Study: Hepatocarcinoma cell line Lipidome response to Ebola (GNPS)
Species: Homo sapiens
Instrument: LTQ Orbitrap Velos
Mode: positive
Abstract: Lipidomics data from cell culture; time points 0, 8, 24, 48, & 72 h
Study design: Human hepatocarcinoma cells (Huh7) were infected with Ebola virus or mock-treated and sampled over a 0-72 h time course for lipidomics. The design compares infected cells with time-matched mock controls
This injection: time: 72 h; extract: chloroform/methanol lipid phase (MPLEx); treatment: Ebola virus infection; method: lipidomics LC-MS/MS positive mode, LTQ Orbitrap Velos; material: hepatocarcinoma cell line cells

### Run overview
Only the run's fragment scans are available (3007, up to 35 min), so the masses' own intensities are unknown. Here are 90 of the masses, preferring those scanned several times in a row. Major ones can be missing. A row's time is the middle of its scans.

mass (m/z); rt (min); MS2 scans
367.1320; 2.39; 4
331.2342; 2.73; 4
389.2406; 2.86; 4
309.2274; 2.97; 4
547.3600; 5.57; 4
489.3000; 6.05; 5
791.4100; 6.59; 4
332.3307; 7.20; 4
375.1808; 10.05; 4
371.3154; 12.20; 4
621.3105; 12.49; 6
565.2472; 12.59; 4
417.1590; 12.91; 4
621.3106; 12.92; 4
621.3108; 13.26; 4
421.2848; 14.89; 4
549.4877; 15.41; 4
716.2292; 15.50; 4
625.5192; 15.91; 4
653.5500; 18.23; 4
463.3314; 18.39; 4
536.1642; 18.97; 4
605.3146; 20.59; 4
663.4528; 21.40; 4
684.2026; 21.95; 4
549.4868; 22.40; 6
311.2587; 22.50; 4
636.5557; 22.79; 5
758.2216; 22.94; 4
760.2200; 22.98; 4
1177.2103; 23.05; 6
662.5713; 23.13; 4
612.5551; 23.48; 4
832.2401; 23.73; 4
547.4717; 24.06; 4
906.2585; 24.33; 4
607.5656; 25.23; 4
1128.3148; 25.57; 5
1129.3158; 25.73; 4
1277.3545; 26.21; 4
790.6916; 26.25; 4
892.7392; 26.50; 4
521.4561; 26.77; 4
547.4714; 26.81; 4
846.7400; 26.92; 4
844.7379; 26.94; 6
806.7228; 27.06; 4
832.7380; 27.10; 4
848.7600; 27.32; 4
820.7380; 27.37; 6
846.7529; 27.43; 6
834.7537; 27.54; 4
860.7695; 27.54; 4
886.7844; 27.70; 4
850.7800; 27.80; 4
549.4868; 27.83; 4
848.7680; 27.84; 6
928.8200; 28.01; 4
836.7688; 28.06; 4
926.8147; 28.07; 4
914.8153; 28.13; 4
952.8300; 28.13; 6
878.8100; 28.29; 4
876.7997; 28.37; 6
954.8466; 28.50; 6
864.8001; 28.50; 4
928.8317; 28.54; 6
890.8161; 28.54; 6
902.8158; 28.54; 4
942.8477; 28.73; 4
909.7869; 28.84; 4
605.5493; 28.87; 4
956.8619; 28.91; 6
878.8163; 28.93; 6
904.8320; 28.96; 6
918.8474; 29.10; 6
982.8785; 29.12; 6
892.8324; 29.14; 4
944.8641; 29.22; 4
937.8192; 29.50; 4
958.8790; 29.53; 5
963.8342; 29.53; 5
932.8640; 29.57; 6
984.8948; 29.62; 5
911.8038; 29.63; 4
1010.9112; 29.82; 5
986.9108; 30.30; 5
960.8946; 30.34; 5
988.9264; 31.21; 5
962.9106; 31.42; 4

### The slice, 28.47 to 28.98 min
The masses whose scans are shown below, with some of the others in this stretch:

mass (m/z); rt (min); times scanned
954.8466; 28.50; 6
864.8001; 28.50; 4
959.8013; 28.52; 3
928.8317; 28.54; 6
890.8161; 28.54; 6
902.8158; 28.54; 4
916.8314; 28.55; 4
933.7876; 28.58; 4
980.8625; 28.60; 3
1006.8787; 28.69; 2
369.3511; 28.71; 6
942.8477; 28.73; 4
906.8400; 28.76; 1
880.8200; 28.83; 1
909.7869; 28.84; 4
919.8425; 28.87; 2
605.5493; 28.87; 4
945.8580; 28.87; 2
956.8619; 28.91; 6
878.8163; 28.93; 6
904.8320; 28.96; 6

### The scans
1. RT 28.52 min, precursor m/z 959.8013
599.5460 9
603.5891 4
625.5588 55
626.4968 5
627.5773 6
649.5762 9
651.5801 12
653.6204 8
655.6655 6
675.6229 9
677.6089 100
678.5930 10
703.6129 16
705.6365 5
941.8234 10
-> Tentative composition C61H108NaO6+.
Peak formulas, by exact mass: 603.5891: C44H75+; 653.6204: C43H82NaO2+; 705.6365: C43H86NaO5+

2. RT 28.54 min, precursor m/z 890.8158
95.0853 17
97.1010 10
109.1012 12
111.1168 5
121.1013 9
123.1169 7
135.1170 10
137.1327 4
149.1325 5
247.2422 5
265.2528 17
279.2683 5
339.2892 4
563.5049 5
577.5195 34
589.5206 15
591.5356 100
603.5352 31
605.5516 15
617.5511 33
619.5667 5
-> [M+NH4]+ of TG 53:2, C56H104O6 (rule-based lipid annotation). Sum composition; the individual chains are not resolved.
Peak formulas, by exact mass: 95.0853: C7H11+; 97.1010: C7H13+; 109.1012: C8H13+; 111.1168: C8H15+; 121.1013: C9H13+; 123.1169: C9H15+; 135.1170: C10H15+; 137.1327: C10H17+; 149.1325: C11H17+; 247.2422: C18H31+; 265.2528: C18H33O+; 279.2683: C19H35O+; 339.2892: C21H39O3+; 563.5049: C36H67O4+; 577.5195: C37H69O4+; 589.5206: C38H69O4+; 591.5356: C38H71O4+; 603.5352: C39H71O4+; 605.5516: C39H73O4+; 617.5511: C40H73O4+; 619.5667: C40H75O4+

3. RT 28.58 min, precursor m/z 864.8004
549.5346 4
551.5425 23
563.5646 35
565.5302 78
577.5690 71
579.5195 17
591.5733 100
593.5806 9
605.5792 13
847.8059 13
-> Tentative composition C54H106NO6+. This scan alone may not settle the call.

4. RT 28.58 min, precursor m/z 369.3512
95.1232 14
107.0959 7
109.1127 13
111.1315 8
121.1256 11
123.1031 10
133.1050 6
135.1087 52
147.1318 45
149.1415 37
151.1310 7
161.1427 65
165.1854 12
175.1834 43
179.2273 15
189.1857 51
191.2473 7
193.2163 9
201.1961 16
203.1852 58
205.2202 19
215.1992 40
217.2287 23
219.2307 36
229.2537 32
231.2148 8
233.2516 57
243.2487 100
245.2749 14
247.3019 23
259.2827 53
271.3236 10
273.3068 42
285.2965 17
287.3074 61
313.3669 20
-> Composition C27H45+; not identified further. This scan alone may not settle the call. Much of the strong signal is not assigned to this ion.

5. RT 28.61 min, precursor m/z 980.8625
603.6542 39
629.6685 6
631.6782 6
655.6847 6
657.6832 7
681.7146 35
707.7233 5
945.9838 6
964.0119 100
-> Tentative composition C63H114NO6+. This scan alone may not settle the call. Much of the strong signal is not assigned to this ion.

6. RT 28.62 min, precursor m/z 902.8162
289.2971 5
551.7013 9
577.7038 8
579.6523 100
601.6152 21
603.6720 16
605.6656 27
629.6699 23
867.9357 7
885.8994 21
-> Tentative composition C57H108NO6+.

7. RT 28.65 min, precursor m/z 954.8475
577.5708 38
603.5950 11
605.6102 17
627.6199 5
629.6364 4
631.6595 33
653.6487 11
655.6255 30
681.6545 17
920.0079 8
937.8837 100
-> Tentative composition C61H112NO6+.

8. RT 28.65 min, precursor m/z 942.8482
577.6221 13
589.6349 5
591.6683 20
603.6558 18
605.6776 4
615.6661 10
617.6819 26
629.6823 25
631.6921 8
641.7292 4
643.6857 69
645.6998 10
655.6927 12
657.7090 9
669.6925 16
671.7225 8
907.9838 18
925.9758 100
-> Tentative composition C60H112NO6+.

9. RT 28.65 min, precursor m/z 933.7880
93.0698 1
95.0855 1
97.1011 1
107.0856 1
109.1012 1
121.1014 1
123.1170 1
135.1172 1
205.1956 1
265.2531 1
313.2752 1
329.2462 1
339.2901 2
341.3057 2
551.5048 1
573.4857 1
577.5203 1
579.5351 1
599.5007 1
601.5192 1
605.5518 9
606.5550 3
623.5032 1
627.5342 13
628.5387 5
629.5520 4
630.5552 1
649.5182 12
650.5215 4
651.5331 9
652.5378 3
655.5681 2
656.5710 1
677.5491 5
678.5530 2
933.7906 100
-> Tentative composition C59H106NaO6+.
Peak formulas, by exact mass: 93.0698: C7H9+; 95.0855: C7H11+; 97.1011: C7H13+; 107.0856: C8H11+; 109.1012: C8H13+; 121.1014: C9H13+; 123.1170: C9H15+; 135.1172: C10H15+; 205.1956: C15H25+; 265.2531: C18H33O+; 313.2752: C19H37O3+; 329.2462: C20H34NaO2+; 339.2901: C21H39O3+; 341.3057: C21H41O3+; 551.5048: C35H67O4+; 573.4857: C35H66NaO4+; 577.5203: C37H69O4+; 599.5007: C37H68NaO4+; 605.5518: C39H73O4+; 629.5520: C41H73O4+; 649.5182: C41H70NaO4+; 655.5681: C43H75O4+; 677.5491: C43H74NaO4+; 933.7906: precursor

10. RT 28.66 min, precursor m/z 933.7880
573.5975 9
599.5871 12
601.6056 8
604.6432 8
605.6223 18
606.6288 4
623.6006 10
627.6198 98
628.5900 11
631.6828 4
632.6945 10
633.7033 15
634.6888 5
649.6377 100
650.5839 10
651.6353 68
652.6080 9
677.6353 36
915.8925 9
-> Tentative composition C59H106NaO6+. This scan alone may not settle the call.

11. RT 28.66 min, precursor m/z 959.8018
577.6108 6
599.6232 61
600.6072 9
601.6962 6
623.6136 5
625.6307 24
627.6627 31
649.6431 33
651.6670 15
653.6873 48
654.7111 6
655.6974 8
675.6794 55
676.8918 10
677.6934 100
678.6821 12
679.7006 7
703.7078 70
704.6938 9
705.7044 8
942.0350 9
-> Tentative composition C61H108NaO6+.
Peak formulas, by exact mass: 623.6136: C44H79O+; 625.6307: C44H81O+; 651.6670: C43H87O3+

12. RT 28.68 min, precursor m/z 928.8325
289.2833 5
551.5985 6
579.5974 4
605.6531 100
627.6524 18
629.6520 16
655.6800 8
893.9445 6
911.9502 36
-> Composition C59H110NO6+; not identified further. This scan alone may not settle the call.

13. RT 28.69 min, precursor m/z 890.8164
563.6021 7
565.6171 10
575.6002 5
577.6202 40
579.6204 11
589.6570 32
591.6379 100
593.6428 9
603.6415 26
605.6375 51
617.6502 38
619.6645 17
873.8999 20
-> Tentative composition C56H108NO6+. This scan alone may not settle the call.

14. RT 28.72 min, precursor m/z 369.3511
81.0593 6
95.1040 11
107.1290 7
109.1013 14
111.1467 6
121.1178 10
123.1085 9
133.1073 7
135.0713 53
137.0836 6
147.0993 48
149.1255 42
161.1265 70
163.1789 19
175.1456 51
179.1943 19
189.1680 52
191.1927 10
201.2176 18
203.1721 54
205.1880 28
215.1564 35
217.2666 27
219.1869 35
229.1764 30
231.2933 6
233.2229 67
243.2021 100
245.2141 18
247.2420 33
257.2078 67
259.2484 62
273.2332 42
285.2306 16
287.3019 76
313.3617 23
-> Composition C27H45+; not identified further. This scan alone may not settle the call. Much of the strong signal is not assigned to this ion.

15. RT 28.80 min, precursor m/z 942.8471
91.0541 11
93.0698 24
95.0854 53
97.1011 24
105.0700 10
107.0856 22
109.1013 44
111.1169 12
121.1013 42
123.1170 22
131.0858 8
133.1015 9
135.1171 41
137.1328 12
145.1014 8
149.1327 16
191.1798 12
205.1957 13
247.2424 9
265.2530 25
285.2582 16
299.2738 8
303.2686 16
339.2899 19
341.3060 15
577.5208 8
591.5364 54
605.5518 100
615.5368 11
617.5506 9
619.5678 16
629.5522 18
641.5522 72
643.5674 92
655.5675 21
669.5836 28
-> triacylglycerol; TG 57:4; C60H108O6; [M+NH4]+.
Peak formulas, by exact mass: 91.0541: C7H7+; 93.0698: C7H9+; 95.0854: C7H11+; 97.1011: C7H13+; 105.0700: C8H9+; 107.0856: C8H11+; 109.1013: C8H13+; 111.1169: C8H15+; 121.1013: C9H13+; 123.1170: C9H15+; 131.0858: C10H11+; 133.1015: C10H13+; 135.1171: C10H15+; 137.1328: C10H17+; 145.1014: C11H13+; 149.1327: C11H17+; 191.1798: C14H23+; 205.1957: C15H25+; 247.2424: C18H31+; 265.2530: C18H33O+; 285.2582: C21H33+; 299.2738: C22H35+; 303.2686: C21H35O+; 339.2899: C21H39O3+; 341.3060: C21H41O3+; 577.5208: C37H69O4+; 591.5364: C38H71O4+; 605.5518: C39H73O4+; 615.5368: C40H71O4+; 617.5506: C40H73O4+; 619.5678: C40H75O4+; 629.5522: C41H73O4+; 641.5522: C42H73O4+; 643.5674: C42H75O4+; 655.5675: C43H75O4+; 669.5836: C44H77O4+

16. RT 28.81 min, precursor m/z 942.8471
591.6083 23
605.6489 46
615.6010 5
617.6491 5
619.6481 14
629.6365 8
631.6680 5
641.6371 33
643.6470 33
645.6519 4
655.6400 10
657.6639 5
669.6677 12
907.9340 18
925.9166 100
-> Tentative composition C60H112NO6+.

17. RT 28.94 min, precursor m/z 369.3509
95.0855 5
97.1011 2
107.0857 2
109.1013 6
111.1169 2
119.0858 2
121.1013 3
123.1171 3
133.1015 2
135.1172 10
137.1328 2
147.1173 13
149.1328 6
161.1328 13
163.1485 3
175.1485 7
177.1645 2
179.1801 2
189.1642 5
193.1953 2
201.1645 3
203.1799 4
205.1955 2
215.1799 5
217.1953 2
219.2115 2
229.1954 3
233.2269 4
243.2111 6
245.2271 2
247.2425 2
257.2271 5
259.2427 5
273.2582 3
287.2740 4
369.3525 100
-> Composition C27H45+; not identified further. Estimated probability 1.00.
Peak formulas, by exact mass: 95.0855: C7H11+; 97.1011: C7H13+; 107.0857: C8H11+; 109.1013: C8H13+; 111.1169: C8H15+; 119.0858: C9H11+; 121.1013: C9H13+; 123.1171: C9H15+; 133.1015: C10H13+; 135.1172: C10H15+; 137.1328: C10H17+; 147.1173: C11H15+; 149.1328: C11H17+; 161.1328: C12H17+; 163.1485: C12H19+; 175.1485: C13H19+; 177.1645: C13H21+; 179.1801: C13H23+; 189.1642: C14H21+; 193.1953: C14H25+; 201.1645: C15H21+; 203.1799: C15H23+; 205.1955: C15H25+; 215.1799: C16H23+; 217.1953: C16H25+; 219.2115: C16H27+; 229.1954: C17H25+; 233.2269: C17H29+; 243.2111: C18H27+; 245.2271: C18H29+; 247.2425: C18H31+; 257.2271: C19H29+; 259.2427: C19H31+; 273.2582: C20H33+ (C7H12 lost); 287.2740: C21H35+ (C6H10 lost); 369.3525: precursor

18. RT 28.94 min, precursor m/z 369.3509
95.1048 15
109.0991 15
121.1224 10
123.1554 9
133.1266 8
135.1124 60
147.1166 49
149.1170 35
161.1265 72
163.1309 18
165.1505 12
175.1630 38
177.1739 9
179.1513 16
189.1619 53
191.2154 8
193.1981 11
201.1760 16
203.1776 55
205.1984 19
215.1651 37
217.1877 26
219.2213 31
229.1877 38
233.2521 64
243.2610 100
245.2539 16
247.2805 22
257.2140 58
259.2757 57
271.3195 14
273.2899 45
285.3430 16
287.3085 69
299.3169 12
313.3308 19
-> Tentative composition C27H45+. This scan alone may not settle the call. Much of the strong signal is not assigned to this ion.

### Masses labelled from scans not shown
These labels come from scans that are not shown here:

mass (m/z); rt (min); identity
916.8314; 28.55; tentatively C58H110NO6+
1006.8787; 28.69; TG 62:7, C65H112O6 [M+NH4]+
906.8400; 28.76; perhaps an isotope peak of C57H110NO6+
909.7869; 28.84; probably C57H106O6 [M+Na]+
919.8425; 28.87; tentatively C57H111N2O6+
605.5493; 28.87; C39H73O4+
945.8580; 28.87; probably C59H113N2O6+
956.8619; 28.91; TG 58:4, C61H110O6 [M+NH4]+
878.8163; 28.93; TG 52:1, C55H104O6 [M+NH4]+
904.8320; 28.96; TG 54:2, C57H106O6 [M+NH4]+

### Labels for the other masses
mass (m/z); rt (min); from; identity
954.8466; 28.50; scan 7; tentatively C61H112NO6+
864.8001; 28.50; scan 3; tentatively C54H106NO6+
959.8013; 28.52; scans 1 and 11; tentatively C61H108NaO6+
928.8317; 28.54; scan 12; probably C59H110NO6+
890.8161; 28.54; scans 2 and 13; TG 53:2, C56H104O6 [M+NH4]+
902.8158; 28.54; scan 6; tentatively C57H108NO6+
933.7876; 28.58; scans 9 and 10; tentatively C59H106NaO6+
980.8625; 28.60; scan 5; tentatively C63H114NO6+ (the spectrum may be mixed)
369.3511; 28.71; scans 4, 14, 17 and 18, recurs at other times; probably C27H45+ (the spectrum may be mixed) (perhaps background, or a peak's tail)
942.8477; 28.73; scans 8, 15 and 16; TG 57:4, C60H108O6 [M+NH4]+
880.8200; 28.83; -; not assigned